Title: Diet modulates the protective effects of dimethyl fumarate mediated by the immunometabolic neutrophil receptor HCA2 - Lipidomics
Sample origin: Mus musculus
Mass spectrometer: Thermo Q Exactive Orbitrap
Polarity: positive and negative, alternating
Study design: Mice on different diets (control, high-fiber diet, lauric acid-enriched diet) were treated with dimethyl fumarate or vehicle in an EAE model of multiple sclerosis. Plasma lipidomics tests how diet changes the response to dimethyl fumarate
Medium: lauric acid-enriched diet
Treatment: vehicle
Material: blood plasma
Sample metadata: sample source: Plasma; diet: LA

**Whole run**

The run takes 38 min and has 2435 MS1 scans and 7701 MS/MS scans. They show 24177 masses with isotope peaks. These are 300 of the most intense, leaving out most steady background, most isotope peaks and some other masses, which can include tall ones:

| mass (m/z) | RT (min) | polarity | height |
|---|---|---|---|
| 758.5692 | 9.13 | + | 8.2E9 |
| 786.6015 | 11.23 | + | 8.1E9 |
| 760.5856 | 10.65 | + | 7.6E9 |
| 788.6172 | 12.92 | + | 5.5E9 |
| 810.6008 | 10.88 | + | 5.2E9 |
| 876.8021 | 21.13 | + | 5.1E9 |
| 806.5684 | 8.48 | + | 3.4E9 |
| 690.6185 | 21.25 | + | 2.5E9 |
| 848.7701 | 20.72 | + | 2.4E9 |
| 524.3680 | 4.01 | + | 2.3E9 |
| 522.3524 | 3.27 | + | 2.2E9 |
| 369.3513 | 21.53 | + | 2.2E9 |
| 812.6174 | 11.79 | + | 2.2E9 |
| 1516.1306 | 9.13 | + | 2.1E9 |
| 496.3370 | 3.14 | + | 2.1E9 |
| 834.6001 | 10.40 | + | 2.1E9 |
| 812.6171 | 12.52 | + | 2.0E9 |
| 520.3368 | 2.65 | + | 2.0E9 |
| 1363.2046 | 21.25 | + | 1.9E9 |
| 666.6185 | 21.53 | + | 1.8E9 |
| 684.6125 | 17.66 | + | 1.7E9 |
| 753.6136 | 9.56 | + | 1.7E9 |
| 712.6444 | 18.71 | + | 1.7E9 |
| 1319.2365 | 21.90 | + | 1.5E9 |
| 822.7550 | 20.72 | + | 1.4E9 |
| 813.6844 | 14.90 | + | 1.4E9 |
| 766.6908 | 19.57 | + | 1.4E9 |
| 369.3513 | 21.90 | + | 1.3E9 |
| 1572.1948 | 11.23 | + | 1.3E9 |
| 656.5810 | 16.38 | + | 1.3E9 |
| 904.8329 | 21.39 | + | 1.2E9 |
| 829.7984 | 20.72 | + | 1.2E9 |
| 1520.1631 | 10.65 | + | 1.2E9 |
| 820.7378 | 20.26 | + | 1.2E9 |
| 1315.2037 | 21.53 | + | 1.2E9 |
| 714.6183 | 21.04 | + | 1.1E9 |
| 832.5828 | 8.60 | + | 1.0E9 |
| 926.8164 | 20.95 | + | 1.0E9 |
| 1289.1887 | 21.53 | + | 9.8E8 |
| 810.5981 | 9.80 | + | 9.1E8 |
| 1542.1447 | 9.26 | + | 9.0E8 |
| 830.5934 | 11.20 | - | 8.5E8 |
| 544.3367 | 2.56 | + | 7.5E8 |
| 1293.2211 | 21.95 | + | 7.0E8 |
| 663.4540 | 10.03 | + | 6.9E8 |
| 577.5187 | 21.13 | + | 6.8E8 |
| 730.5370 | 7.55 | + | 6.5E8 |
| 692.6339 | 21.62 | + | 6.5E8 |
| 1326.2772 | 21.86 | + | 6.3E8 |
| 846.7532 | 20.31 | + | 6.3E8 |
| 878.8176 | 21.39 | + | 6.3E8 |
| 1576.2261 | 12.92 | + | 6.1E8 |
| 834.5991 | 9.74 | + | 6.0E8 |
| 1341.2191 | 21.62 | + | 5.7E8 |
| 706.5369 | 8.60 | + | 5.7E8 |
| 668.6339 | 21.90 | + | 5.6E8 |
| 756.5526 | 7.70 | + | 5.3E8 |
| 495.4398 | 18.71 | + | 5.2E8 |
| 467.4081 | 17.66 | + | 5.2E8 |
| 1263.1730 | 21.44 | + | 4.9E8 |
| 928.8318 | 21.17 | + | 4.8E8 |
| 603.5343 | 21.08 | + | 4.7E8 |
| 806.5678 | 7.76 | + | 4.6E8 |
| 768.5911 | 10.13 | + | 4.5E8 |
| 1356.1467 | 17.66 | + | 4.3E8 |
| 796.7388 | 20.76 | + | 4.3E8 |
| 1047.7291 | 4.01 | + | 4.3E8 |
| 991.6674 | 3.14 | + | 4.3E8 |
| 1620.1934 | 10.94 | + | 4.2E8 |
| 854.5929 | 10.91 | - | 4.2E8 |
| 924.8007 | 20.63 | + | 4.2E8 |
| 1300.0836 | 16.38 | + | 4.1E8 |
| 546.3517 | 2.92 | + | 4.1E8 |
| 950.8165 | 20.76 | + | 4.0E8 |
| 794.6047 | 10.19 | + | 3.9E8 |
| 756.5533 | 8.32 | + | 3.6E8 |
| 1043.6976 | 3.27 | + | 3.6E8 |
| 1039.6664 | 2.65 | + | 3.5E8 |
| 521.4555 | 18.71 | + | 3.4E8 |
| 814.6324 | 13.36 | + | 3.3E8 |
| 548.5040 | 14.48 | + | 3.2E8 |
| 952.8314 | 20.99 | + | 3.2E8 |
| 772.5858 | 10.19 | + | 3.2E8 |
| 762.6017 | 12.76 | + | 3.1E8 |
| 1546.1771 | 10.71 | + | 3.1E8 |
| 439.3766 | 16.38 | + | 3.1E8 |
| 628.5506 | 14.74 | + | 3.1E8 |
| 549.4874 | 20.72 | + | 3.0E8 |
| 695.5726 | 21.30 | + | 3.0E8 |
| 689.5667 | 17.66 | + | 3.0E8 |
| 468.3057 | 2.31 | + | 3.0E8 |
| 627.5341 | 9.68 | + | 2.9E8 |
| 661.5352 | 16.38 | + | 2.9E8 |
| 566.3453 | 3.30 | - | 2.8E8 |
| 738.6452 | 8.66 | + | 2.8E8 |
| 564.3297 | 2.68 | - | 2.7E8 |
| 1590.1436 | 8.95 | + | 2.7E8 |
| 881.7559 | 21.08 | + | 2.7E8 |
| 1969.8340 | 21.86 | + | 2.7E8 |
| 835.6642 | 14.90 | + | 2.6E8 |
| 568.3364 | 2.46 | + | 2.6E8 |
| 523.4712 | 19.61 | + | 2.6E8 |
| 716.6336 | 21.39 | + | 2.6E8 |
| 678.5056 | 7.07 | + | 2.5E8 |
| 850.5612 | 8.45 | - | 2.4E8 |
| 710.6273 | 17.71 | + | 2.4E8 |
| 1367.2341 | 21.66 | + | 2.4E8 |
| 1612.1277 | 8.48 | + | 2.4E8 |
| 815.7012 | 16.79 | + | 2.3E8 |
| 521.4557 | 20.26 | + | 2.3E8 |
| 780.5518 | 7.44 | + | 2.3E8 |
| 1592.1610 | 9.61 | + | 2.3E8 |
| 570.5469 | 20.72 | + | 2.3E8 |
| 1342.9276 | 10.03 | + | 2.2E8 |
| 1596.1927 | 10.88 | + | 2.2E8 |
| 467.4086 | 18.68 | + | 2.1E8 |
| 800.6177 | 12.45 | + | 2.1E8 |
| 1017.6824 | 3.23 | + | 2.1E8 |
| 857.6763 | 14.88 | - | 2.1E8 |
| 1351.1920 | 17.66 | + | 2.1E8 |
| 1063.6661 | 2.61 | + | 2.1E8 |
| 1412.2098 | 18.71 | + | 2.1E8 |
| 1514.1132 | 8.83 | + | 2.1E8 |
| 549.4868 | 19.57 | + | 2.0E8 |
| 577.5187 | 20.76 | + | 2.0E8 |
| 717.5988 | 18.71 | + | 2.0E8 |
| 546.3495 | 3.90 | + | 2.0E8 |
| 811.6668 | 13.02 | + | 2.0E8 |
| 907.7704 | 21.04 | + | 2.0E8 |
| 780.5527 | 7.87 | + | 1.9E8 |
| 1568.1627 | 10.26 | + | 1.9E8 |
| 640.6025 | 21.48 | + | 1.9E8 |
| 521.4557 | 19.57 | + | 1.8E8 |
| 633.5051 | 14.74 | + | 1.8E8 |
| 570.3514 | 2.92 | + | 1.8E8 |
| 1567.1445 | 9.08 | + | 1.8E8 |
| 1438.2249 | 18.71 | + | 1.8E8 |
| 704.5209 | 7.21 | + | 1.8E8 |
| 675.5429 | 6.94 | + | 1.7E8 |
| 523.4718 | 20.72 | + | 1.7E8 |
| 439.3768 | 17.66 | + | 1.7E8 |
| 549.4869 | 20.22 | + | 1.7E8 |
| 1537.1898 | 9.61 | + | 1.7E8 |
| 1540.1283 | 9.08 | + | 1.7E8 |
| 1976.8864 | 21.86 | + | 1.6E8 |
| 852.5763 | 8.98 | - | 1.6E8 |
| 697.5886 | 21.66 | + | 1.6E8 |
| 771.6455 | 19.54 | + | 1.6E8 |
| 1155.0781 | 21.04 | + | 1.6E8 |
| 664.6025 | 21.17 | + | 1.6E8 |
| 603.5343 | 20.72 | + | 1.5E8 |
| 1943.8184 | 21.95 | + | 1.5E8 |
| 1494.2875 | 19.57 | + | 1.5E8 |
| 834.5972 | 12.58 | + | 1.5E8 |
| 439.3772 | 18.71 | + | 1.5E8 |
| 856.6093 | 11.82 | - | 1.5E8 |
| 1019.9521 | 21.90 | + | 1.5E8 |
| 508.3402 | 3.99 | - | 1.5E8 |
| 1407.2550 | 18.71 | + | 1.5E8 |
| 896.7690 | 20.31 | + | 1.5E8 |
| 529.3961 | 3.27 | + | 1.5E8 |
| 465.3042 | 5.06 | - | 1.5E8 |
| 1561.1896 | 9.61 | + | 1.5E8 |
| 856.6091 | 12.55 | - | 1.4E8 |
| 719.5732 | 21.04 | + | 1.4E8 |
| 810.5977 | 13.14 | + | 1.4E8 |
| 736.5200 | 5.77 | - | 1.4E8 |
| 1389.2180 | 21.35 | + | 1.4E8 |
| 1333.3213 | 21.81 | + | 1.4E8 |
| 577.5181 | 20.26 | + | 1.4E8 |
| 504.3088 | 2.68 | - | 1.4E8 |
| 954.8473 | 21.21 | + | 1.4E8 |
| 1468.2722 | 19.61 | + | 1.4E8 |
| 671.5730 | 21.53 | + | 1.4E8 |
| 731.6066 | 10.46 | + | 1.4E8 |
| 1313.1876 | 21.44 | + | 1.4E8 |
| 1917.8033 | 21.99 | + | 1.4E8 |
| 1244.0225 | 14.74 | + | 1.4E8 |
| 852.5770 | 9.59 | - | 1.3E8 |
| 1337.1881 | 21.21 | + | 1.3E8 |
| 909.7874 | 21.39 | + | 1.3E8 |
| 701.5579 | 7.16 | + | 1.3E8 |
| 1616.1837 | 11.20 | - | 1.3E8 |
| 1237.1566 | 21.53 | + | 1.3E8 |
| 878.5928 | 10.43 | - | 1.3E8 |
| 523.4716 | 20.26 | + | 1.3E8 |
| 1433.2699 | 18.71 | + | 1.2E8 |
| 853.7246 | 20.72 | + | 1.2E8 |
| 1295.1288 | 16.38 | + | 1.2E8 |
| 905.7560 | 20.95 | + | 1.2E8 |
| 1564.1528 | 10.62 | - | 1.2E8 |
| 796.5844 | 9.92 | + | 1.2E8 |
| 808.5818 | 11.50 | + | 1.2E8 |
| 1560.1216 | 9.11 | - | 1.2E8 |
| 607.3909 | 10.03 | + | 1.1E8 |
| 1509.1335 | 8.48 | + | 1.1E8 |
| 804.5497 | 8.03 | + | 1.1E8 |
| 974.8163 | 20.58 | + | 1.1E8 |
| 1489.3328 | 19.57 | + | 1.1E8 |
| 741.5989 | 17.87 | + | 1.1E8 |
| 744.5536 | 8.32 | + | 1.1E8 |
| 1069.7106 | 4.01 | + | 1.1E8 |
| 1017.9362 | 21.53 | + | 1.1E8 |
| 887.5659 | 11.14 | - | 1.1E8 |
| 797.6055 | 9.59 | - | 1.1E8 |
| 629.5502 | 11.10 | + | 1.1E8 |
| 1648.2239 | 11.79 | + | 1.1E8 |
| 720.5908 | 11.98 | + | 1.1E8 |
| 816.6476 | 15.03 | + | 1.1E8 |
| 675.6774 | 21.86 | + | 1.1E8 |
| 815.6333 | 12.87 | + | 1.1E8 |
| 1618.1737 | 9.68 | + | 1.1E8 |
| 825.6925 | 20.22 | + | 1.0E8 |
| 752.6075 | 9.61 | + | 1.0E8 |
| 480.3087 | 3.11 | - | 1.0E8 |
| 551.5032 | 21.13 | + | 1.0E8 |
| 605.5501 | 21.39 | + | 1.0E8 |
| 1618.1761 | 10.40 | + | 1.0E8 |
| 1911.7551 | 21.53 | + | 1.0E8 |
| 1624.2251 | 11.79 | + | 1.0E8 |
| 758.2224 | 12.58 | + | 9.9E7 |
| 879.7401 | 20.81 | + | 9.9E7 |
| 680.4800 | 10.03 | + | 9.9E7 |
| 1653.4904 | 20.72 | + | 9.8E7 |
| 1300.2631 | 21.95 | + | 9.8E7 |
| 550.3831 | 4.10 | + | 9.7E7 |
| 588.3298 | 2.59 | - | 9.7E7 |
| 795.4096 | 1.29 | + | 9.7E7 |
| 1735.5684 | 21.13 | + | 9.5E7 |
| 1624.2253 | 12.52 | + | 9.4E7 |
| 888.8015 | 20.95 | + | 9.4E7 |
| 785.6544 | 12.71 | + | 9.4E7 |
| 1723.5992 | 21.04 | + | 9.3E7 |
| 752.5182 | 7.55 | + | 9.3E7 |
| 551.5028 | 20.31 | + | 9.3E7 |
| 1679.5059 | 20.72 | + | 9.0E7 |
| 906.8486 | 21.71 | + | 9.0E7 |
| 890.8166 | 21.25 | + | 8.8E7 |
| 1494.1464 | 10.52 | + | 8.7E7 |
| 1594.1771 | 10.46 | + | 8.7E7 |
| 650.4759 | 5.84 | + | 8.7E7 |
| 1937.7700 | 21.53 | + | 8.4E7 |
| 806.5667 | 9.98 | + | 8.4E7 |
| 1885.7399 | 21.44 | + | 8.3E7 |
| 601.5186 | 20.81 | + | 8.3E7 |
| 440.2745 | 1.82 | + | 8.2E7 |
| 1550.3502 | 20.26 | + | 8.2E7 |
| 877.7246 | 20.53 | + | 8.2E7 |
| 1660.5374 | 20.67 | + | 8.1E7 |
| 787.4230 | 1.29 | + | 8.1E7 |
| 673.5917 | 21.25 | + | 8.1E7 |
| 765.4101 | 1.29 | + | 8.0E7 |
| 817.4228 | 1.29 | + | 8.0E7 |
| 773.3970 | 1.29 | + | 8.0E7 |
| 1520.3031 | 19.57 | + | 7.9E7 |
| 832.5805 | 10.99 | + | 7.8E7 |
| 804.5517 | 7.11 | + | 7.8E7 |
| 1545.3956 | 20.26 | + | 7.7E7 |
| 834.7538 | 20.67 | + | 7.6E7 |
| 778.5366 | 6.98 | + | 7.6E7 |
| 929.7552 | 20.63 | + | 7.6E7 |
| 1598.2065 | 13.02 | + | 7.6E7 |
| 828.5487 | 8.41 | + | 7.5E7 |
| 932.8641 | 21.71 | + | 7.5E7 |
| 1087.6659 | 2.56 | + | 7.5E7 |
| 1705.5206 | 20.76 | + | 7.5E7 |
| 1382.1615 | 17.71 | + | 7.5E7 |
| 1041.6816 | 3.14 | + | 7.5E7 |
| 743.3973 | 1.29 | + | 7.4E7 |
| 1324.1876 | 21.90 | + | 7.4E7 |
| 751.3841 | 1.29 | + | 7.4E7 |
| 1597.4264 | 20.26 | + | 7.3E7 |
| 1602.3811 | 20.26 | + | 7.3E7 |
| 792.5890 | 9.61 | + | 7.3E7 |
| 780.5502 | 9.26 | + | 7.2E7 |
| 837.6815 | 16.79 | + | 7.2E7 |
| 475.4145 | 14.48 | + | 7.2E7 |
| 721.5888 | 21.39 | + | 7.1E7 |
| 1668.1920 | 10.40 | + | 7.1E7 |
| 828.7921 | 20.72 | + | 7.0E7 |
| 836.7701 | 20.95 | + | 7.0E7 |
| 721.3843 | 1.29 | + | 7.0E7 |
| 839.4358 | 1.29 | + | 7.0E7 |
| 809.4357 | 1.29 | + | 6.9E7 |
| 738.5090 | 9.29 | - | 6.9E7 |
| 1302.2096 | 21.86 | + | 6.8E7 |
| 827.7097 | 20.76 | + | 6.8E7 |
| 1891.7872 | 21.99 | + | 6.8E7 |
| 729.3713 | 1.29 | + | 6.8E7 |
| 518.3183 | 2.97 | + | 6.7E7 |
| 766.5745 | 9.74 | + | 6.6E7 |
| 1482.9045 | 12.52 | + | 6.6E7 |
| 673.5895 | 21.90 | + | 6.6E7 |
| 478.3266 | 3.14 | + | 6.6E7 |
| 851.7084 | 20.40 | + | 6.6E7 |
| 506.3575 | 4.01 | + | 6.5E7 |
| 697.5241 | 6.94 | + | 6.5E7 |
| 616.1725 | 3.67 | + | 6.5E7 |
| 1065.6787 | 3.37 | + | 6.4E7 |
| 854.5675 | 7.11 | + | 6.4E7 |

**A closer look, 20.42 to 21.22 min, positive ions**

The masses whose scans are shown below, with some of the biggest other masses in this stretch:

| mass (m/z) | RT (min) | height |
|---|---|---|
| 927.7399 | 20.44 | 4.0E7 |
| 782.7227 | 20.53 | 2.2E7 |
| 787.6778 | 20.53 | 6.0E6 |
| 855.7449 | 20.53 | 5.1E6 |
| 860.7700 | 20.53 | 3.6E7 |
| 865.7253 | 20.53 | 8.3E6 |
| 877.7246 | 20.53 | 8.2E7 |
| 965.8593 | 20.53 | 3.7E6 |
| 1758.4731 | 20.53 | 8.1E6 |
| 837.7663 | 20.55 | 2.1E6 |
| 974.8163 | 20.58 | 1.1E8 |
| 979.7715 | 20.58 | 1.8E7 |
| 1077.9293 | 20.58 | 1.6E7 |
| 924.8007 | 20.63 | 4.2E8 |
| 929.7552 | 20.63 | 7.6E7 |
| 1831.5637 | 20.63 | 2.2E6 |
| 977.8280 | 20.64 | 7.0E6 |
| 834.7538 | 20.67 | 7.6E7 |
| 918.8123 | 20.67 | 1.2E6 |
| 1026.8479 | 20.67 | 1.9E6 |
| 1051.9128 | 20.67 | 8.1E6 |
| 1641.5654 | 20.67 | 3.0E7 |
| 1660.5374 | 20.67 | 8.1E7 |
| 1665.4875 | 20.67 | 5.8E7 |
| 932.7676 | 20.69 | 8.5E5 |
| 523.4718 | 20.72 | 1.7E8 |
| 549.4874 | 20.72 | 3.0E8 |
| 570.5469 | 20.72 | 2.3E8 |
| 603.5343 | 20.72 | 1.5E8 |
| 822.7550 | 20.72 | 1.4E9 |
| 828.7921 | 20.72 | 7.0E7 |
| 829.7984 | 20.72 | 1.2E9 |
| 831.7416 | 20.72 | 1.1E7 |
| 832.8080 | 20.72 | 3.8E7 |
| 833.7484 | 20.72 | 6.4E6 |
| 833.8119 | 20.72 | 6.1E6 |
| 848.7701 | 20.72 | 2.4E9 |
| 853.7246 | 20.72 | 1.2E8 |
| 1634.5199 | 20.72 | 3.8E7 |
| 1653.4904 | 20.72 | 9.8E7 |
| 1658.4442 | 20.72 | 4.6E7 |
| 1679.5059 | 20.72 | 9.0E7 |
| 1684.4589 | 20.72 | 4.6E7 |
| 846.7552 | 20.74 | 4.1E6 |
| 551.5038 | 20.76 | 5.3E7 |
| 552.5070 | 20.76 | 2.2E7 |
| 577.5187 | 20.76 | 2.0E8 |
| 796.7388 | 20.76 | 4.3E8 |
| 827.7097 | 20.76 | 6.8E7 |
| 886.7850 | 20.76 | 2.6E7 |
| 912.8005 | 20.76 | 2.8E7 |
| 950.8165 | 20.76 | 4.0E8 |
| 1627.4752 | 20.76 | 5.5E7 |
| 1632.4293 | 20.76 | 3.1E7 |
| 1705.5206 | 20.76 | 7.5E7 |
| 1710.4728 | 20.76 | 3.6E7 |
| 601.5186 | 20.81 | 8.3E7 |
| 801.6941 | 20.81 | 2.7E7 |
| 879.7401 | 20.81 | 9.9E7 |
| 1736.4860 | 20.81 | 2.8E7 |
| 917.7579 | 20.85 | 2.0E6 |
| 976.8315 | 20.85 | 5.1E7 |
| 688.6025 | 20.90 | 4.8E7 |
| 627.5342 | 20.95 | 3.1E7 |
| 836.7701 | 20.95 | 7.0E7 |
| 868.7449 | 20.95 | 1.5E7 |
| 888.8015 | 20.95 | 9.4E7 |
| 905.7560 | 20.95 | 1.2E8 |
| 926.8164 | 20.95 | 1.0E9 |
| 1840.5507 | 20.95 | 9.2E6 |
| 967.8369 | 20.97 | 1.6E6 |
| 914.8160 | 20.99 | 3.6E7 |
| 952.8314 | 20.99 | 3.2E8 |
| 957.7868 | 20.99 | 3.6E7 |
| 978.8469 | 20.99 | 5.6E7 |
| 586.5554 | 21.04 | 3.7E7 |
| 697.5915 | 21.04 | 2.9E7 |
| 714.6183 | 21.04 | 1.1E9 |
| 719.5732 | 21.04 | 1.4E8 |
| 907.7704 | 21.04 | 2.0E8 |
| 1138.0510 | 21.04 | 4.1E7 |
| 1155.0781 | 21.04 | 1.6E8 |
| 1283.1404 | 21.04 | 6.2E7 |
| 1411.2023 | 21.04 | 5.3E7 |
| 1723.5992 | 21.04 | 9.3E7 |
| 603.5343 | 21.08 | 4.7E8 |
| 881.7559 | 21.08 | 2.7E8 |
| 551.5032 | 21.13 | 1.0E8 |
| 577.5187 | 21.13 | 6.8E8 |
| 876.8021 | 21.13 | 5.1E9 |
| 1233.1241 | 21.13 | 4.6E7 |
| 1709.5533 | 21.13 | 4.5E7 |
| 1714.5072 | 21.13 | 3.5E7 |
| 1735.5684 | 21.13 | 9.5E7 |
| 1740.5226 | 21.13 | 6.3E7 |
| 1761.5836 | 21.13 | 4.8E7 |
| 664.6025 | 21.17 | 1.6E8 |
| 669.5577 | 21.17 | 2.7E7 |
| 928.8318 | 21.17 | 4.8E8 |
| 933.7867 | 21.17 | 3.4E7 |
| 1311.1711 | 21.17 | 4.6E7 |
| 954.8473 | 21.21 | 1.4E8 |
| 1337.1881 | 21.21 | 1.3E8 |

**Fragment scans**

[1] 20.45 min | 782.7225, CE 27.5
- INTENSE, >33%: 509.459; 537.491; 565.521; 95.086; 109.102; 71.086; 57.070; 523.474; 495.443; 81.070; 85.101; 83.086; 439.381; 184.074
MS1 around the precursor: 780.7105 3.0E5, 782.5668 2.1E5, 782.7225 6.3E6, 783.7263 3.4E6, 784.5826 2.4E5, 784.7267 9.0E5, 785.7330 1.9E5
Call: [M+NH4]+ of TG 45:0, C48H92O6 (rule-based lipid annotation).
Peaks: m/z 57.070 C4H9+; m/z 71.086 C5H11+; m/z 81.070 C6H9+; m/z 83.086 C6H11+; m/z 85.101 C6H13+; m/z 95.086 C7H11+; m/z 109.102 C8H13+; m/z 439.381 C27H51O4+; m/z 495.443 C31H59O4+; m/z 509.459 C32H61O4+; m/z 523.474 C33H63O4+; m/z 537.491 C34H65O4+; m/z 565.521 C36H69O4+

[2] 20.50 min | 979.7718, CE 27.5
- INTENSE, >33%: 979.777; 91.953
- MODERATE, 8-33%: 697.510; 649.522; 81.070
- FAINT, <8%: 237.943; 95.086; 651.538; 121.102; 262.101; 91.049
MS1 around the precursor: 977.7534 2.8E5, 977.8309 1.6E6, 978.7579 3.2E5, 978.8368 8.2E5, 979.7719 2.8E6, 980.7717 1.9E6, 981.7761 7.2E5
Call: Ion formula probably C63H104NaO6+. This scan alone may not settle the call.

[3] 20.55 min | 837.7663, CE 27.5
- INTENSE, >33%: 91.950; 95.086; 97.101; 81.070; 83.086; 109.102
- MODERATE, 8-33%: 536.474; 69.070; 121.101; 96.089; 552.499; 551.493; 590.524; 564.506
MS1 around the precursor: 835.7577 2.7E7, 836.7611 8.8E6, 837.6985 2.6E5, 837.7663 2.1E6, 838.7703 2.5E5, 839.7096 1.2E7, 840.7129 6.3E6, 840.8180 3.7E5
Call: Ion formula C51H101N2O6+; adduct and structure open. Another ion of the same compound would help confirm this. (p = 0.98).
Peaks: m/z 69.070 C5H9+; m/z 81.070 C6H9+; m/z 83.086 C6H11+; m/z 95.086 C7H11+; m/z 97.101 C7H13+; m/z 109.102 C8H13+; m/z 121.101 C9H13+; m/z 536.474 C33H62NO4+; m/z 552.499 C34H66NO4+; m/z 564.506 C35H66NO4+

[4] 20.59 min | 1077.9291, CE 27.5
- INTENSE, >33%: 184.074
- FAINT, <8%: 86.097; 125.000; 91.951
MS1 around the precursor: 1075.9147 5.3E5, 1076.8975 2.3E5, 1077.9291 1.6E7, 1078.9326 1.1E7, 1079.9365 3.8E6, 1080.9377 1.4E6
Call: Ion formula probably C65H126N2O7P+. (p = 0.64).
Peaks: m/z 86.097 C5H12N+; m/z 184.074 C5H15NO4P+

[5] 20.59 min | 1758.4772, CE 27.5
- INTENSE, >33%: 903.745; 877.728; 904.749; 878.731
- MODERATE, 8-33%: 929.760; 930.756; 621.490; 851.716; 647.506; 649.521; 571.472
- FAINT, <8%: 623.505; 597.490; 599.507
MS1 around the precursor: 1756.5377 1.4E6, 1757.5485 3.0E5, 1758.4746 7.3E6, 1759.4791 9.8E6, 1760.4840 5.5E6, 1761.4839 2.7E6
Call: Ion formula probably C114H197O12+. Another ion of the same compound would help confirm this. Some main peaks are unassigned, so the spectrum may be mixed.

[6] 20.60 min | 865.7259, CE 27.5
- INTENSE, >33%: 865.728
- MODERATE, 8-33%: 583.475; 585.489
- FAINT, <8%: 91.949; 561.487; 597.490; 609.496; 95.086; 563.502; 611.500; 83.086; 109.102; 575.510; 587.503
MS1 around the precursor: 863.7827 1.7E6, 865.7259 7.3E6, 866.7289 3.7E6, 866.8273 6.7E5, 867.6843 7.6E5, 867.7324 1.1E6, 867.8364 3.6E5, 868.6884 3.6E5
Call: Likely formula C54H98O6 ([M+Na]+, ion C54H98NaO6+). (p = 0.93). Likely class: Glycerolipids.
Peaks: m/z 83.086 C6H11+; m/z 95.086 C7H11+; m/z 109.102 C8H13+; m/z 575.510 C37H67O4+; m/z 865.728 precursor

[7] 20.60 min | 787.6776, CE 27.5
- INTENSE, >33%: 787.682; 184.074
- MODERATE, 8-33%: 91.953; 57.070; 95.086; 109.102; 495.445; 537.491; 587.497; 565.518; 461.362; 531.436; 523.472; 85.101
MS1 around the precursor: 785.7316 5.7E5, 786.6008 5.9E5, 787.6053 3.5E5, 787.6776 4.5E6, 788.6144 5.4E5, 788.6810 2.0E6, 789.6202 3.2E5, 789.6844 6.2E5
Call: Elutes with scan 1, and together they fit one molecule, C48H92O6, as [M+NH4]+ there and [M+Na]+ here. From this scan alone: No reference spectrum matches. No formula scored well. Small ions: 109.102 C8H13+, 95.086 C7H11+, 85.101 C6H13+, 57.070 C4H9+.

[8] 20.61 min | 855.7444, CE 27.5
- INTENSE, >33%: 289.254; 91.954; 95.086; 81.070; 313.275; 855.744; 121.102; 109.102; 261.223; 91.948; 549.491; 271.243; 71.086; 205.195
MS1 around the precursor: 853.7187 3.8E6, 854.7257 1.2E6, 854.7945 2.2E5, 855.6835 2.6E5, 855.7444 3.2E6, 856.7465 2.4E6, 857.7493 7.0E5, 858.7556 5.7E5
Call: Likely formula C55H98O6 ([M+H]+, ion C55H99O6+). (p = 0.87). Likely class: Glycerolipids. This scan alone may not settle the call.
Peaks: m/z 71.086 C5H11+; m/z 81.070 C6H9+; m/z 95.086 C7H11+; m/z 109.102 C8H13+; m/z 121.102 C9H13+; m/z 205.195 C15H25+; m/z 261.223 C18H29O+; m/z 271.243 C20H31+; m/z 289.254 C20H33O+; m/z 313.275 C19H37O3+; m/z 549.491 C35H65O4+; m/z 855.744 precursor

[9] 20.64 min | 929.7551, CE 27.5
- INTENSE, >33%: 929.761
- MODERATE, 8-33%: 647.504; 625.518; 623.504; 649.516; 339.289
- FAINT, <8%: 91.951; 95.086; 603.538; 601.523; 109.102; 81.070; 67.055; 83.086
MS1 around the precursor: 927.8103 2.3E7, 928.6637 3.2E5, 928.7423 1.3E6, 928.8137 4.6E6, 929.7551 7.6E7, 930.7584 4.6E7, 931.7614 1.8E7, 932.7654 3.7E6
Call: Ion formula probably C59H102NaO6+.
Peaks: m/z 67.055 C5H7+; m/z 81.070 C6H9+; m/z 83.086 C6H11+; m/z 95.086 C7H11+; m/z 109.102 C8H13+; m/z 929.761 precursor

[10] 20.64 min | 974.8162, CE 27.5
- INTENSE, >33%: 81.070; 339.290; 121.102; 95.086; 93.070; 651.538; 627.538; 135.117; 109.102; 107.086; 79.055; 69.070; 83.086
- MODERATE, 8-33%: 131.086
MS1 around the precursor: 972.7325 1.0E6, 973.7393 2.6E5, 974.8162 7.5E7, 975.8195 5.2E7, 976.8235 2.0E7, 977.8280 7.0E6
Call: Level 3: TG 60:9 | C63H104O6 | [M+NH4]+.
Peaks: m/z 69.070 C5H9+; m/z 79.055 C6H7+; m/z 81.070 C6H9+; m/z 83.086 C6H11+; m/z 93.070 C7H9+; m/z 95.086 C7H11+; m/z 107.086 C8H11+; m/z 109.102 C8H13+; m/z 121.102 C9H13+; m/z 131.086 C10H11+; m/z 135.117 C10H15+; m/z 339.290 C21H39O3+; m/z 627.538 C41H71O4+; m/z 651.538 C43H71O4+

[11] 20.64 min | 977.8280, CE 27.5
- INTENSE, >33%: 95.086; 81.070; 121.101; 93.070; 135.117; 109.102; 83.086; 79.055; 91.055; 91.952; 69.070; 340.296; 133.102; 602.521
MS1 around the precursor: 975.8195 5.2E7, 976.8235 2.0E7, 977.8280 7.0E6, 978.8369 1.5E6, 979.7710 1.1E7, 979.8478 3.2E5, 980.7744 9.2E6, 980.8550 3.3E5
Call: Ion formula C62H109N2O6+; adduct and structure open. Another ion of the same compound would help confirm this. (p = 0.96).
Peaks: m/z 69.070 C5H9+; m/z 79.055 C6H7+; m/z 81.070 C6H9+; m/z 83.086 C6H11+; m/z 91.055 C7H7+; m/z 93.070 C7H9+; m/z 95.086 C7H11+; m/z 109.102 C8H13+; m/z 121.101 C9H13+; m/z 133.102 C10H13+; m/z 135.117 C10H15+; m/z 602.521 C38H68NO4+

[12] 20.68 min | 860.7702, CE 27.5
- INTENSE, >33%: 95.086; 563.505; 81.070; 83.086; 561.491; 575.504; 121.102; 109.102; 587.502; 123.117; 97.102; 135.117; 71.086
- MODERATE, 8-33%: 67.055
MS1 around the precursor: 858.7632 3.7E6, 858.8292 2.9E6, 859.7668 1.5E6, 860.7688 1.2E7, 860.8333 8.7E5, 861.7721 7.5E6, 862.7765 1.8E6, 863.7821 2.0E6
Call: Appears at about the same time as scan 6, and together they fit one molecule, C54H98O6, as [M+Na]+ there and [M+NH4]+ here. Level 3: TG 51:3 | C54H98O6 | [M+NH4]+.
Peaks: m/z 67.055 C5H7+; m/z 71.086 C5H11+; m/z 81.070 C6H9+; m/z 83.086 C6H11+; m/z 95.086 C7H11+; m/z 97.102 C7H13+; m/z 109.102 C8H13+; m/z 121.102 C9H13+; m/z 123.117 C9H15+; m/z 135.117 C10H15+; m/z 561.491 C36H65O4+; m/z 563.505 C36H67O4+; m/z 575.504 C37H67O4+; m/z 587.502 C38H67O4+

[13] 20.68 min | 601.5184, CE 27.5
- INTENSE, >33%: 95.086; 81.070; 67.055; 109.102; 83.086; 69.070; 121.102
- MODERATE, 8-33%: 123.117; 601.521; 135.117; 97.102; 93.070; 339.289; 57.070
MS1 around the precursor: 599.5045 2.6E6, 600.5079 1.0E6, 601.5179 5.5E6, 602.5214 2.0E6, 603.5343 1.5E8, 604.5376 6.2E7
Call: Likely formula C39H70O5 ([M+H-H2O]+, ion C39H69O4+). (p = 0.89). Likely class: Glycerolipids.
Peaks: m/z 57.070 C4H9+; m/z 67.055 C5H7+; m/z 69.070 C5H9+; m/z 81.070 C6H9+; m/z 83.086 C6H11+; m/z 93.070 C7H9+; m/z 95.086 C7H11+; m/z 97.102 C7H13+; m/z 109.102 C8H13+; m/z 121.102 C9H13+; m/z 123.117 C9H15+; m/z 135.117 C10H15+; m/z 339.289 C21H39O3+; m/z 601.521 precursor

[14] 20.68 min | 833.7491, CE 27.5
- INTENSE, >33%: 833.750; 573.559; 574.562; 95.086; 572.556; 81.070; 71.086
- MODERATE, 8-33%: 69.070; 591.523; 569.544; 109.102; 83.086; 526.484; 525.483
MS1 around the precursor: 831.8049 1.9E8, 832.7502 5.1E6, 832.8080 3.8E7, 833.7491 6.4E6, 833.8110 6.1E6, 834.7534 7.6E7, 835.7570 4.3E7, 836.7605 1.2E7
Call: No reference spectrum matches. No formula scored well. Small ions: 109.102 C8H13+, 95.086 C7H11+, 83.086 C6H11+, 81.070 C6H9+, 71.086 C5H11+, 69.070 C5H9+.

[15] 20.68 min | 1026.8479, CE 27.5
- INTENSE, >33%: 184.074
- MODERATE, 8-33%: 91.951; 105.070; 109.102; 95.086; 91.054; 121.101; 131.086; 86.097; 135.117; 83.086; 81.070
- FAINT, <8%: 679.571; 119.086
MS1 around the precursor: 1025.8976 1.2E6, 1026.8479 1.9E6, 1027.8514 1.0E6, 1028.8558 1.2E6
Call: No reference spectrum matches. No formula scored well. Small ions: 135.117 C10H15+, 131.086 C10H11+, 119.086 C9H11+, 109.102 C8H13+, 105.070 C8H9+, 95.086 C7H11+, 91.054 C7H7+, 86.097 C5H12N+, 83.086 C6H11+, 81.070 C6H9+.

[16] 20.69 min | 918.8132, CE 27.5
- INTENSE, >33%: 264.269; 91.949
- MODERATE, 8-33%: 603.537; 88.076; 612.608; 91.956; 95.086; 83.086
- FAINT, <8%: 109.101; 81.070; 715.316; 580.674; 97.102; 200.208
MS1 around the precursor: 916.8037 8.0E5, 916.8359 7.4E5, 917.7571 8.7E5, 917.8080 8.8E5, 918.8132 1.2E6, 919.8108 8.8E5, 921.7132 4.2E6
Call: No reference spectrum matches. No formula scored well. Small ions: 97.102 C7H13+, 95.086 C7H11+, 88.076 C4H10NO+, 83.086 C6H11+, 81.070 C6H9+.

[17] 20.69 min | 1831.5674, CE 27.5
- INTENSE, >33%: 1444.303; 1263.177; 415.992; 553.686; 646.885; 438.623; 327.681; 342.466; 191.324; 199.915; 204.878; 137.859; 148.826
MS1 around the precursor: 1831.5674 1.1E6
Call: Ion formula C118H208NO12+; adduct and structure open. Another ion of the same compound would help confirm this. Some main peaks are unassigned, so the spectrum may be mixed.

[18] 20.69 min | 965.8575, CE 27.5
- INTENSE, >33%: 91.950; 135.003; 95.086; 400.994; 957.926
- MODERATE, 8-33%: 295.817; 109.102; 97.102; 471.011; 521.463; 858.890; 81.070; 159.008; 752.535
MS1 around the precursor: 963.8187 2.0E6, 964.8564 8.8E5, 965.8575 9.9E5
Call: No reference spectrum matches. No formula scored well. Small ions: 109.102 C8H13+, 97.102 C7H13+, 95.086 C7H11+, 81.070 C6H9+.

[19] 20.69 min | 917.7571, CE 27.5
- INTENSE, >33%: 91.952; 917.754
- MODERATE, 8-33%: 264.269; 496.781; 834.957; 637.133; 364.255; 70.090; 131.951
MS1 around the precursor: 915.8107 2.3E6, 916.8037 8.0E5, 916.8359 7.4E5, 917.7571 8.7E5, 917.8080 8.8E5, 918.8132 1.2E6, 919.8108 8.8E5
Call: Ion formula C58H102NaO6+; adduct and structure open. Another ion of the same compound would help confirm this. Some main peaks are unassigned, so the spectrum may be mixed. The spectrum may be mixed.

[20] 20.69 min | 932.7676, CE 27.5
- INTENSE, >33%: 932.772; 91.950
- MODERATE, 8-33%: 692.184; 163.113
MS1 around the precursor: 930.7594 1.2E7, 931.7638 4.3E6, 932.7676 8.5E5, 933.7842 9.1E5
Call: Ion formula probably C58H103NNaO6+. Another ion of the same compound would help confirm this.

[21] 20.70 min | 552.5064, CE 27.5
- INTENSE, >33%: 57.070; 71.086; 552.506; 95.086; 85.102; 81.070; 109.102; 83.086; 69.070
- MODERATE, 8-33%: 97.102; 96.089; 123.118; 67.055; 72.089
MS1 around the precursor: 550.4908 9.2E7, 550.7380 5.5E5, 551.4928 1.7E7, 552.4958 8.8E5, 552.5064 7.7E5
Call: Ion formula probably C35H67O4+. The spectrum may be mixed.

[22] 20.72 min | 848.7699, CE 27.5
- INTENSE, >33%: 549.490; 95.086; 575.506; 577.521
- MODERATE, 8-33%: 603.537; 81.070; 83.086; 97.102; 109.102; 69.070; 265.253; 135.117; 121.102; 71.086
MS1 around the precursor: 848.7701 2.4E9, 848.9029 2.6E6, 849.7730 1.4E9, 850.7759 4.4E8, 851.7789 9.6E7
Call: [M+NH4]+ of TG 50:2, C53H98O6 (rule-based lipid annotation).
Peaks: m/z 69.070 C5H9+; m/z 71.086 C5H11+; m/z 81.070 C6H9+; m/z 83.086 C6H11+; m/z 95.086 C7H11+; m/z 97.102 C7H13+; m/z 109.102 C8H13+; m/z 121.102 C9H13+; m/z 135.117 C10H15+; m/z 265.253 C18H33O+; m/z 549.490 C35H65O4+; m/z 575.506 C37H67O4+; m/z 577.521 C37H69O4+; m/z 603.537 C39H71O4+

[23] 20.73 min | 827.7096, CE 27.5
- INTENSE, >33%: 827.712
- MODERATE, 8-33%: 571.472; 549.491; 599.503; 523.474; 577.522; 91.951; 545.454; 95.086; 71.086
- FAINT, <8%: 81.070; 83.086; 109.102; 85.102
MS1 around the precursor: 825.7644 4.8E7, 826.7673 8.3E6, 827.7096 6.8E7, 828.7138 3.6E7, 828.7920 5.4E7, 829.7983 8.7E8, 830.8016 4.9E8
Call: Likely formula C51H96O6 ([M+Na]+, ion C51H96NaO6+). (p = 0.91). Likely class: Glycerolipids.
Peaks: m/z 71.086 C5H11+; m/z 81.070 C6H9+; m/z 83.086 C6H11+; m/z 85.102 C6H13+; m/z 95.086 C7H11+; m/z 109.102 C8H13+; m/z 571.472 C35H64NaO4+; m/z 599.503 C37H68NaO4+; m/z 827.712 precursor

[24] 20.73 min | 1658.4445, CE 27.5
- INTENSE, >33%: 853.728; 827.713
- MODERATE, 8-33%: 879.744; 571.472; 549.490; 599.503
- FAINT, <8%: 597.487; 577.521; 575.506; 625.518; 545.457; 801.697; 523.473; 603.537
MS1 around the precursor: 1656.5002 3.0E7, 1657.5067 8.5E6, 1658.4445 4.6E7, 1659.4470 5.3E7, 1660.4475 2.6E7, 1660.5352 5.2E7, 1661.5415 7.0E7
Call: Ion formula probably C106H193O12+. Another ion of the same compound would help confirm this. Some main peaks are unassigned, so the spectrum may be mixed.

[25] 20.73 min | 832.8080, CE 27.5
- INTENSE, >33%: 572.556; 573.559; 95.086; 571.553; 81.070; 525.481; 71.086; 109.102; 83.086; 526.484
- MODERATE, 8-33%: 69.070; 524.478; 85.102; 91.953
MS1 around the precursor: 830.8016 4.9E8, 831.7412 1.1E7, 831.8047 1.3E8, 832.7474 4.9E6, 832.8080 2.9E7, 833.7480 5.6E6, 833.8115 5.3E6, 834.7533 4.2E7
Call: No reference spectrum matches. No formula scored well. Small ions: 109.102 C8H13+, 95.086 C7H11+, 85.102 C6H13+, 83.086 C6H11+, 81.070 C6H9+, 71.086 C5H11+, 69.070 C5H9+.

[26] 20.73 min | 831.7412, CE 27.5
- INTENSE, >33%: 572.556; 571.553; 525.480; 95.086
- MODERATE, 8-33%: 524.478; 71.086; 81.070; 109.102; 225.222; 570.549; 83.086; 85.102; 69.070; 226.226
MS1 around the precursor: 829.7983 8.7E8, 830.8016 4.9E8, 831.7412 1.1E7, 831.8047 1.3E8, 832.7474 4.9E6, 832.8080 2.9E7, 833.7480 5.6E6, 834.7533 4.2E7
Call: Elutes with scan 22, and the two masses fit one molecule, C53H98O6, as [M+NH4]+ there and [M+H]+ here. So this ion is probably C53H99O6+.
Peaks: m/z 69.070 C5H9+; m/z 71.086 C5H11+; m/z 81.070 C6H9+; m/z 83.086 C6H11+; m/z 85.102 C6H13+; m/z 95.086 C7H11+; m/z 109.102 C8H13+; m/z 225.222 C15H29O+

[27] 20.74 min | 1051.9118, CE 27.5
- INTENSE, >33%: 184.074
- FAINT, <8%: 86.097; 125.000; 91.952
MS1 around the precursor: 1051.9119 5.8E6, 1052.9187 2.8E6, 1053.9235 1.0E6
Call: Likely formula C63H120NO7P ([M+NH4]+, ion C63H124N2O7P+). (p = 0.72).
Chance of each structure for C63H123N2O7P [M+H]+: CCCCCCCCC=CCCCCCCCCCCCCCC(=O)OC(C=CCCCCCCCCCCCCC)C(COP(=O)([O-])OCC[N+](C)(C)C)NC(=O)CCCCCCCCCCCCCCC 6%; CCCCCCCCC=CCCCCCCCCCCCC(=O)OC(C=CCCCCCCCCCCCCC)C(COP(=O)([O-])OCC[N+](C)(C)C)NC(=O)CCCCCCCCCCCCCCCCC 4%; not listed 90%
Peaks: m/z 86.097 C5H12N+; m/z 184.074 C5H15NO4P+

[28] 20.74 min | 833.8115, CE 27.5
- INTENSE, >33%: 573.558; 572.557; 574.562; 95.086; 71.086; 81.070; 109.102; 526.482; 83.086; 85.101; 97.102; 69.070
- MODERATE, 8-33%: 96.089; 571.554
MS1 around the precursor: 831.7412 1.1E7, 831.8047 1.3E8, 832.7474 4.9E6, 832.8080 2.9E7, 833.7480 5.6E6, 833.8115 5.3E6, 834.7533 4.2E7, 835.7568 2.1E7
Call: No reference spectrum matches. No formula scored well. Small ions: 109.102 C8H13+, 97.102 C7H13+, 95.086 C7H11+, 85.101 C6H13+, 83.086 C6H11+, 81.070 C6H9+, 71.086 C5H11+, 69.070 C5H9+. The spectrum may be mixed.

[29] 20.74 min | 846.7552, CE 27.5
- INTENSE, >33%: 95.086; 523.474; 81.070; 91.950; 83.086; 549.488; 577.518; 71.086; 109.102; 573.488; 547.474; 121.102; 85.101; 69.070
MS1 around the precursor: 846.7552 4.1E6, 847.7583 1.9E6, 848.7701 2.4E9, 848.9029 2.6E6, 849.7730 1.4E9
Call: Ion formula C53H100NO6+; adduct and structure open. (p = 1.00).
Peaks: m/z 69.070 C5H9+; m/z 71.086 C5H11+; m/z 81.070 C6H9+; m/z 83.086 C6H11+; m/z 85.101 C6H13+; m/z 95.086 C7H11+; m/z 109.102 C8H13+; m/z 121.102 C9H13+; m/z 523.474 C33H63O4+; m/z 547.474 C35H63O4+; m/z 549.488 C35H65O4+; m/z 573.488 C37H65O4+; m/z 577.518 C37H69O4+

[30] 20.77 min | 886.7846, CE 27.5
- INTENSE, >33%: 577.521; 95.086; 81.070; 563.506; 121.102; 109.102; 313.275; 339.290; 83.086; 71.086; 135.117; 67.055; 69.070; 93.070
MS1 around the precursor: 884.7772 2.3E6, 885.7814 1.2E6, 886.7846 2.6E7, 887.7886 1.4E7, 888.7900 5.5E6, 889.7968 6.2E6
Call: Ion formula C56H104NO6+; adduct and structure open. (p = 0.99).
Peaks: m/z 67.055 C5H7+; m/z 69.070 C5H9+; m/z 71.086 C5H11+; m/z 81.070 C6H9+; m/z 83.086 C6H11+; m/z 93.070 C7H9+; m/z 95.086 C7H11+; m/z 109.102 C8H13+; m/z 121.102 C9H13+; m/z 135.117 C10H15+; m/z 313.275 C19H37O3+; m/z 339.290 C21H39O3+; m/z 563.506 C36H67O4+; m/z 577.521 C37H69O4+

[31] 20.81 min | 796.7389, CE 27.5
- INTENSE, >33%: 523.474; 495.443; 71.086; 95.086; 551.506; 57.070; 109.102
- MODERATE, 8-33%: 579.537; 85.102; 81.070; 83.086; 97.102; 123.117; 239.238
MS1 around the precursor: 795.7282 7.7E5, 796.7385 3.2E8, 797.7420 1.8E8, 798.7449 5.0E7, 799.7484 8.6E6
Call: Lipid: TG 46:0 (C49H94O6, [M+NH4]+).
Peaks: m/z 57.070 C4H9+; m/z 71.086 C5H11+; m/z 81.070 C6H9+; m/z 83.086 C6H11+; m/z 85.102 C6H13+; m/z 95.086 C7H11+; m/z 97.102 C7H13+; m/z 109.102 C8H13+; m/z 123.117 C9H15+; m/z 239.238 C16H31O+; m/z 495.443 C31H59O4+; m/z 523.474 C33H63O4+; m/z 551.506 C35H67O4+; m/z 579.537 C37H71O4+

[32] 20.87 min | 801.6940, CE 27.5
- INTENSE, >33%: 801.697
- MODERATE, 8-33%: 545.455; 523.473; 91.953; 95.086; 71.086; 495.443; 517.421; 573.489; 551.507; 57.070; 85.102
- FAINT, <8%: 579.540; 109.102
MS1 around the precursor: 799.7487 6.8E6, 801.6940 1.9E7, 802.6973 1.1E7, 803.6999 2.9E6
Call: Elutes with scan 31, and the two masses fit one molecule, C49H94O6, as [M+NH4]+ there and [M+Na]+ here. That would make the ion C49H94NaO6+.
Peaks: m/z 57.070 C4H9+; m/z 71.086 C5H11+; m/z 85.102 C6H13+; m/z 95.086 C7H11+; m/z 109.102 C8H13+; m/z 517.421 C31H58NaO4+; m/z 545.455 C33H62NaO4+; m/z 573.489 C35H66NaO4+; m/z 579.540 C37H71O4+; m/z 801.697 precursor

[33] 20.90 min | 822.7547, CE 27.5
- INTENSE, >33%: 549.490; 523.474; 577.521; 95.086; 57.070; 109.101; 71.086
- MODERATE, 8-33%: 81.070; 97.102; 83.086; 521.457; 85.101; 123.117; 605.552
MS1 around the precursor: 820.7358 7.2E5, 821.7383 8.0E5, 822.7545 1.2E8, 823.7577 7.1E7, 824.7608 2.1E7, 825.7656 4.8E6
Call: Appears at about the same time as scan 23, and together they fit one molecule, C51H96O6, as [M+Na]+ there and [M+NH4]+ here. Lipid: TG 48:1 (C51H96O6, [M+NH4]+).
Peaks: m/z 57.070 C4H9+; m/z 71.086 C5H11+; m/z 81.070 C6H9+; m/z 83.086 C6H11+; m/z 85.101 C6H13+; m/z 95.086 C7H11+; m/z 97.102 C7H13+; m/z 109.101 C8H13+; m/z 123.117 C9H15+; m/z 521.457 C33H61O4+; m/z 523.474 C33H63O4+; m/z 549.490 C35H65O4+; m/z 577.521 C37H69O4+; m/z 605.552 C39H73O4+

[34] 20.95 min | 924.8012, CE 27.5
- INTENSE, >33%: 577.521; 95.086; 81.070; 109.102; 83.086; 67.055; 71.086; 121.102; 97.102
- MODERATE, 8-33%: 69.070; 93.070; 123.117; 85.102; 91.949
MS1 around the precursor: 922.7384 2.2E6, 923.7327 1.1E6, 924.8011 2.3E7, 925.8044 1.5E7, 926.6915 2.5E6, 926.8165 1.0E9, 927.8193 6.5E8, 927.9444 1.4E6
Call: Level 3: TG 56:6 | C59H102O6 | [M+NH4]+.
Peaks: m/z 67.055 C5H7+; m/z 69.070 C5H9+; m/z 71.086 C5H11+; m/z 81.070 C6H9+; m/z 83.086 C6H11+; m/z 85.102 C6H13+; m/z 93.070 C7H9+; m/z 95.086 C7H11+; m/z 97.102 C7H13+; m/z 109.102 C8H13+; m/z 121.102 C9H13+; m/z 123.117 C9H15+; m/z 577.521 C37H69O4+

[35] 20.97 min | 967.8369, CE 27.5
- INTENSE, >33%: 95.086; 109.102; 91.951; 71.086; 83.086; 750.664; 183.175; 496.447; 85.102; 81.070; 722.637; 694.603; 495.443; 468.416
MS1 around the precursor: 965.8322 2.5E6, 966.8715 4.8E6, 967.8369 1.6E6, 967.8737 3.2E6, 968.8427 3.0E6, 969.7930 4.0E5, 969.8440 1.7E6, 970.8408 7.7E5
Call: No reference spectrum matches. No formula scored well. Small ions: 109.102 C8H13+, 95.086 C7H11+, 85.102 C6H13+, 83.086 C6H11+, 81.070 C6H9+, 71.086 C5H11+. The spectrum may be mixed.

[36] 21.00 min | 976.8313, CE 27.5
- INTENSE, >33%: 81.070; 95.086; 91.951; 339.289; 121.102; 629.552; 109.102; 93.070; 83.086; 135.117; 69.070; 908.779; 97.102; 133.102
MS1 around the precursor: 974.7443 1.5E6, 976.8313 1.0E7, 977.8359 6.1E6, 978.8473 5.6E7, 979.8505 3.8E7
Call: Ion formula C63H110NO6+; adduct and structure open. (p = 0.96). Likely class: Glycerolipids.
Peaks: m/z 69.070 C5H9+; m/z 81.070 C6H9+; m/z 83.086 C6H11+; m/z 93.070 C7H9+; m/z 95.086 C7H11+; m/z 97.102 C7H13+; m/z 109.102 C8H13+; m/z 121.102 C9H13+; m/z 133.102 C10H13+; m/z 135.117 C10H15+; m/z 339.289 C21H39O3+; m/z 629.552 C41H73O4+; m/z 908.779 C58H102NO6+

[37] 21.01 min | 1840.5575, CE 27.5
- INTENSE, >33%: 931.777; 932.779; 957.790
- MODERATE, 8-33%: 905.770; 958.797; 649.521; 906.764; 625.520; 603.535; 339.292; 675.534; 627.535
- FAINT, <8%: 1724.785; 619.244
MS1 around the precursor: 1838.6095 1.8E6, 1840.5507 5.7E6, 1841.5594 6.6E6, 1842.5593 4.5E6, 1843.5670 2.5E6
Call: Ion formula probably C118H208NaO12+. Another ion of the same compound would help confirm this. Some main peaks are unassigned, so the spectrum may be mixed.

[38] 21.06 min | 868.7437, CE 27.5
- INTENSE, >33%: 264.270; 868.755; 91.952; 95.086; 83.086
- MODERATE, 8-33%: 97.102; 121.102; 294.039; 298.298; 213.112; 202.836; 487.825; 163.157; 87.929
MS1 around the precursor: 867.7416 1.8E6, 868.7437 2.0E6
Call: Ion formula probably C53H99NNaO6+. Another ion of the same compound would help confirm this. (p = 0.72).
Peaks: m/z 83.086 C6H11+; m/z 95.086 C7H11+; m/z 97.102 C7H13+; m/z 121.102 C9H13+; m/z 264.270 C18H34N+

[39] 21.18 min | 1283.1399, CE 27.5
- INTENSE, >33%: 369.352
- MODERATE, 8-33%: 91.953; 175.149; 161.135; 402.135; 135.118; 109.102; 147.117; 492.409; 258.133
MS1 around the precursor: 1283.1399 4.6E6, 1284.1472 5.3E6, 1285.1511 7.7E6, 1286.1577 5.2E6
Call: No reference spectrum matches. No formula scored well. Small ions: 147.117 C11H15+, 135.118 C10H15+, 109.102 C8H13+.

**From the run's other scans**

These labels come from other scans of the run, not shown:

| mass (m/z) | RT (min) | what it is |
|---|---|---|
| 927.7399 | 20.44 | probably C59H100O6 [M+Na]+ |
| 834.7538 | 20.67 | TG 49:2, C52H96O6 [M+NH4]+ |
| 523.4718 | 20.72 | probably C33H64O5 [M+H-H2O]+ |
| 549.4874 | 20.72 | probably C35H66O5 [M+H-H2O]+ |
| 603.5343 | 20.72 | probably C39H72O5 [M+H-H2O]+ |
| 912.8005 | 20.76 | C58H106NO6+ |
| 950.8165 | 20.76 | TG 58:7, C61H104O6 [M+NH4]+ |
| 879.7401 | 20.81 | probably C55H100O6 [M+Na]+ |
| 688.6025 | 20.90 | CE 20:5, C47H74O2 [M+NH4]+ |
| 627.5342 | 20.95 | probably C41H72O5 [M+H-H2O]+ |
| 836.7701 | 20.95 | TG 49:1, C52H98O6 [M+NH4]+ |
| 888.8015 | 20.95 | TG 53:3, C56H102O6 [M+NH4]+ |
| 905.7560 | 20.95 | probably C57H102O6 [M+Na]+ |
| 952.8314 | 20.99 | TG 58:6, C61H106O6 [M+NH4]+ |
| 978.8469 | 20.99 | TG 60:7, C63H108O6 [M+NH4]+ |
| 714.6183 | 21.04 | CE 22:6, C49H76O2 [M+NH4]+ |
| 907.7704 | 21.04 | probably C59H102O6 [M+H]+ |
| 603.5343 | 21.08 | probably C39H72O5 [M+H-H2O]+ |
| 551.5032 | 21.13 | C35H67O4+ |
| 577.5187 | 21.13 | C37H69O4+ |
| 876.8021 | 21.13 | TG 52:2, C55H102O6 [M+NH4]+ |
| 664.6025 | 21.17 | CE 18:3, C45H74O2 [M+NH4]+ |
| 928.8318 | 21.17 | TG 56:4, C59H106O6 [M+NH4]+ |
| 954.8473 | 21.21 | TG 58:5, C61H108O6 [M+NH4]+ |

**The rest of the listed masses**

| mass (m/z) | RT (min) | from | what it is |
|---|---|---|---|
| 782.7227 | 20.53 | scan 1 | TG 45:0, C48H92O6 [M+NH4]+ |
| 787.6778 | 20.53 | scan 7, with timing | probably [M+Na]+ of the molecule that gives 782.7227 (TG 45:0) |
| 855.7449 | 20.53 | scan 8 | probably C55H98O6 [M+H]+ |
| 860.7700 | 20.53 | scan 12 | TG 51:3, C54H98O6 [M+NH4]+ |
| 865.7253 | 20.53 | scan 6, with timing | probably [M+Na]+ of the molecule that gives 860.7700 (TG 51:3) |
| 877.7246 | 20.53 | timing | probably [M+Na]+ of the molecule that gives 855.7449 (C55H98O6) |
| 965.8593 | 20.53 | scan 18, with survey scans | probably an isotope peak of 964.8550 |
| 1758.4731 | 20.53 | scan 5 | tentatively C114H197O12+ (the spectrum may be mixed) |
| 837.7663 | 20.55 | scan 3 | probably C51H101N2O6+ |
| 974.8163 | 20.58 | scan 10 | TG 60:9, C63H104O6 [M+NH4]+ |
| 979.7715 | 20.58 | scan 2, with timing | probably [M+Na]+ of the molecule that gives 974.8163 (TG 60:9) |
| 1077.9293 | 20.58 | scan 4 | tentatively C65H126N2O7P+ |
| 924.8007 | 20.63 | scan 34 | TG 56:6, C59H102O6 [M+NH4]+ |
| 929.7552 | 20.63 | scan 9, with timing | probably [M+Na]+ of the molecule that gives 924.8007 (TG 56:6) |
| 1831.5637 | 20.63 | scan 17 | probably C118H208NO12+ (the spectrum may be mixed) |
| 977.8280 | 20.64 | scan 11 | probably C62H109N2O6+ |
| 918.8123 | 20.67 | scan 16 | unknown |
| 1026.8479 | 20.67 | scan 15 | unknown |
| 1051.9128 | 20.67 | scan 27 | probably C63H120NO7P [M+NH4]+ |
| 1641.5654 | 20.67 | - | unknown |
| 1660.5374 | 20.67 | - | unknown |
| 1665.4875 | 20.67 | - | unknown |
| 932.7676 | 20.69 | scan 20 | tentatively C58H103NNaO6+ |
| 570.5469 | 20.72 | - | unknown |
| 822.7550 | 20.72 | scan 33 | TG 48:1, C51H96O6 [M+NH4]+ |
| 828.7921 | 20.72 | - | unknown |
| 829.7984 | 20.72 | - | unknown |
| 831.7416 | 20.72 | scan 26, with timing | probably [M+H]+ of the molecule that gives 848.7701 (TG 50:2) |
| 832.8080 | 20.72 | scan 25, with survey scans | probably an isotope peak of 829.7984 |
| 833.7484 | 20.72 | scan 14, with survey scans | probably an isotope peak of 831.7481 |
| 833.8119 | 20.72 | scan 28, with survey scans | probably an isotope peak of 829.7984 |
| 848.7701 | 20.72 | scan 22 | TG 50:2, C53H98O6 [M+NH4]+ |
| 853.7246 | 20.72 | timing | probably [M+Na]+ of the molecule that gives 848.7701 (TG 50:2) |
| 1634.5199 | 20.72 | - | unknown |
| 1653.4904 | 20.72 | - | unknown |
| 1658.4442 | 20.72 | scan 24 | tentatively C106H193O12+ (the spectrum may be mixed) |
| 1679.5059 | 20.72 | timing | probably [2M+NH4]+ of the molecule that gives 848.7701 (TG 50:2) |
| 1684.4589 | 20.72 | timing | probably [2M+Na]+ of the molecule that gives 848.7701 (TG 50:2) |
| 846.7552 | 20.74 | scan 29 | C53H100NO6+ |
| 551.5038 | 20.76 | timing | probably an in-source fragment of the molecule that gives 796.7388 (TG 46:0) |
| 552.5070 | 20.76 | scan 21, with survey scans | probably an isotope peak of 551.5038 |
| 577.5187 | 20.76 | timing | probably an in-source fragment of the molecule that gives 848.7701 (TG 50:2) |
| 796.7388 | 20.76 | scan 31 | TG 46:0, C49H94O6 [M+NH4]+ |
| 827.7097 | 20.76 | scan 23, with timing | probably [M+Na]+ of the molecule that gives 822.7550 (TG 48:1) |
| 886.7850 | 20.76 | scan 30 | C56H104NO6+ |
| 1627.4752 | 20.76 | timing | probably [2M+NH4]+ of the molecule that gives 822.7550 (TG 48:1) |
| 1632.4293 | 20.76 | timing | probably [2M+Na]+ of the molecule that gives 822.7550 (TG 48:1) |
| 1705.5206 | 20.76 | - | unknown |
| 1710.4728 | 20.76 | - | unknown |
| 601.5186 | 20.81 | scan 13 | probably C39H70O5 [M+H-H2O]+ |
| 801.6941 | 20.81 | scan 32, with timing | probably [M+Na]+ of the molecule that gives 796.7388 (TG 46:0) |
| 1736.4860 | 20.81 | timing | probably [2M+Na]+ of the molecule that gives 879.7401 (C55H100O6) |
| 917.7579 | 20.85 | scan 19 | probably C58H102NaO6+ (the spectrum may be mixed) |
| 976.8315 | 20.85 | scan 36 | C63H110NO6+ |
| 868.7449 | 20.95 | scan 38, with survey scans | probably an isotope peak of 867.7406, and not the ion that its scan alone suggests |
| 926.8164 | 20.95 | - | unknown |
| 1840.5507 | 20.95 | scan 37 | tentatively C118H208NaO12+ (the spectrum may be mixed) |
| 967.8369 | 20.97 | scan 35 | unknown |
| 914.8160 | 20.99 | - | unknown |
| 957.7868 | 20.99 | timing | probably [M+Na]+ of the molecule that gives 952.8314 (TG 58:6) |
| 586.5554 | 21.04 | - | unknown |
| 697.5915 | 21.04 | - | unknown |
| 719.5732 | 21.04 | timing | probably [M+Na]+ of the molecule that gives 714.6183 (CE 22:6) |
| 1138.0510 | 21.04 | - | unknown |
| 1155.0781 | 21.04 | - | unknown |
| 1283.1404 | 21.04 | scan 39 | unknown |
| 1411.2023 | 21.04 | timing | probably [2M+NH4]+ of the molecule that gives 714.6183 (CE 22:6) |
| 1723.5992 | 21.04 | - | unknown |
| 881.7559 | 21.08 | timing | probably [M+Na]+ of the molecule that gives 876.8021 (TG 52:2) |
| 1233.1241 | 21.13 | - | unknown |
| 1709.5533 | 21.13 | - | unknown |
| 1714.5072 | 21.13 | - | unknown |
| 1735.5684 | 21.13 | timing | probably [2M+NH4]+ of the molecule that gives 876.8021 (TG 52:2) |
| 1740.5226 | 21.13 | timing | probably [2M+Na]+ of the molecule that gives 876.8021 (TG 52:2) |
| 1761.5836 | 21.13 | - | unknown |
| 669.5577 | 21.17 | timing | probably [M+Na]+ of the molecule that gives 664.6025 (CE 18:3) |
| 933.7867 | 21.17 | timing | probably [M+Na]+ of the molecule that gives 928.8318 (TG 56:4) |
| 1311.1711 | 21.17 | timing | probably [2M+NH4]+ of the molecule that gives 664.6025 (CE 18:3) |
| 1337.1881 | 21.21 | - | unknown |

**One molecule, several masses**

- At 20.53 min, 2 masses probably come from one molecule, TG 51:3 (C54H98O6): 860.7700 [M+NH4]+ and 865.7253 [M+Na]+.
- At 20.53 min, 2 masses probably come from one molecule, TG 45:0 (C48H92O6): 782.7227 [M+NH4]+ and 787.6778 [M+Na]+.
- At 20.53 min, 2 masses probably come from one molecule, C55H98O6: 855.7449 [M+H]+ and 877.7246 [M+Na]+.
- At 20.58 min, 2 masses probably come from one molecule, TG 60:9 (C63H104O6): 974.8163 [M+NH4]+ and 979.7715 [M+Na]+.
- At 20.63 min, 2 masses probably come from one molecule, TG 56:6 (C59H102O6): 924.8007 [M+NH4]+ and 929.7552 [M+Na]+.
- At 20.72 min, 6 masses probably come from one molecule, TG 50:2 (C53H98O6): 848.7701 [M+NH4]+, 831.7416 [M+H]+, 853.7246 [M+Na]+, 1684.4589 [2M+Na]+, 1679.5059 [2M+NH4]+ and 577.5187 fragment.
- At 20.72 min, 4 masses probably come from one molecule, TG 48:1 (C51H96O6): 822.7550 [M+NH4]+, 827.7097 [M+Na]+, 1632.4293 [2M+Na]+ and 1627.4752 [2M+NH4]+.
- At 20.76 min, 3 masses probably come from one molecule, TG 46:0 (C49H94O6): 796.7388 [M+NH4]+, 801.6941 [M+Na]+ and 551.5038 fragment.
- At 20.81 min, 2 masses probably come from one molecule, C55H100O6: 879.7401 [M+Na]+ and 1736.4860 [2M+Na]+.
- At 20.99 min, 2 masses probably come from one molecule, TG 58:6 (C61H106O6): 952.8314 [M+NH4]+ and 957.7868 [M+Na]+.
- At 21.04 min, 3 masses probably come from one molecule, CE 22:6 (C49H76O2): 714.6183 [M+NH4]+, 719.5732 [M+Na]+ and 1411.2023 [2M+NH4]+.
- At 21.13 min, 4 masses probably come from one molecule, TG 52:2 (C55H102O6): 876.8021 [M+NH4]+, 881.7559 [M+Na]+, 1740.5226 [2M+Na]+ and 1735.5684 [2M+NH4]+.
- At 21.17 min, 2 masses probably come from one molecule, TG 56:4 (C59H106O6): 928.8318 [M+NH4]+ and 933.7867 [M+Na]+.
- At 21.17 min, 3 masses probably come from one molecule, CE 18:3 (C45H74O2): 664.6025 [M+NH4]+, 669.5577 [M+Na]+ and 1311.1711 [2M+NH4]+.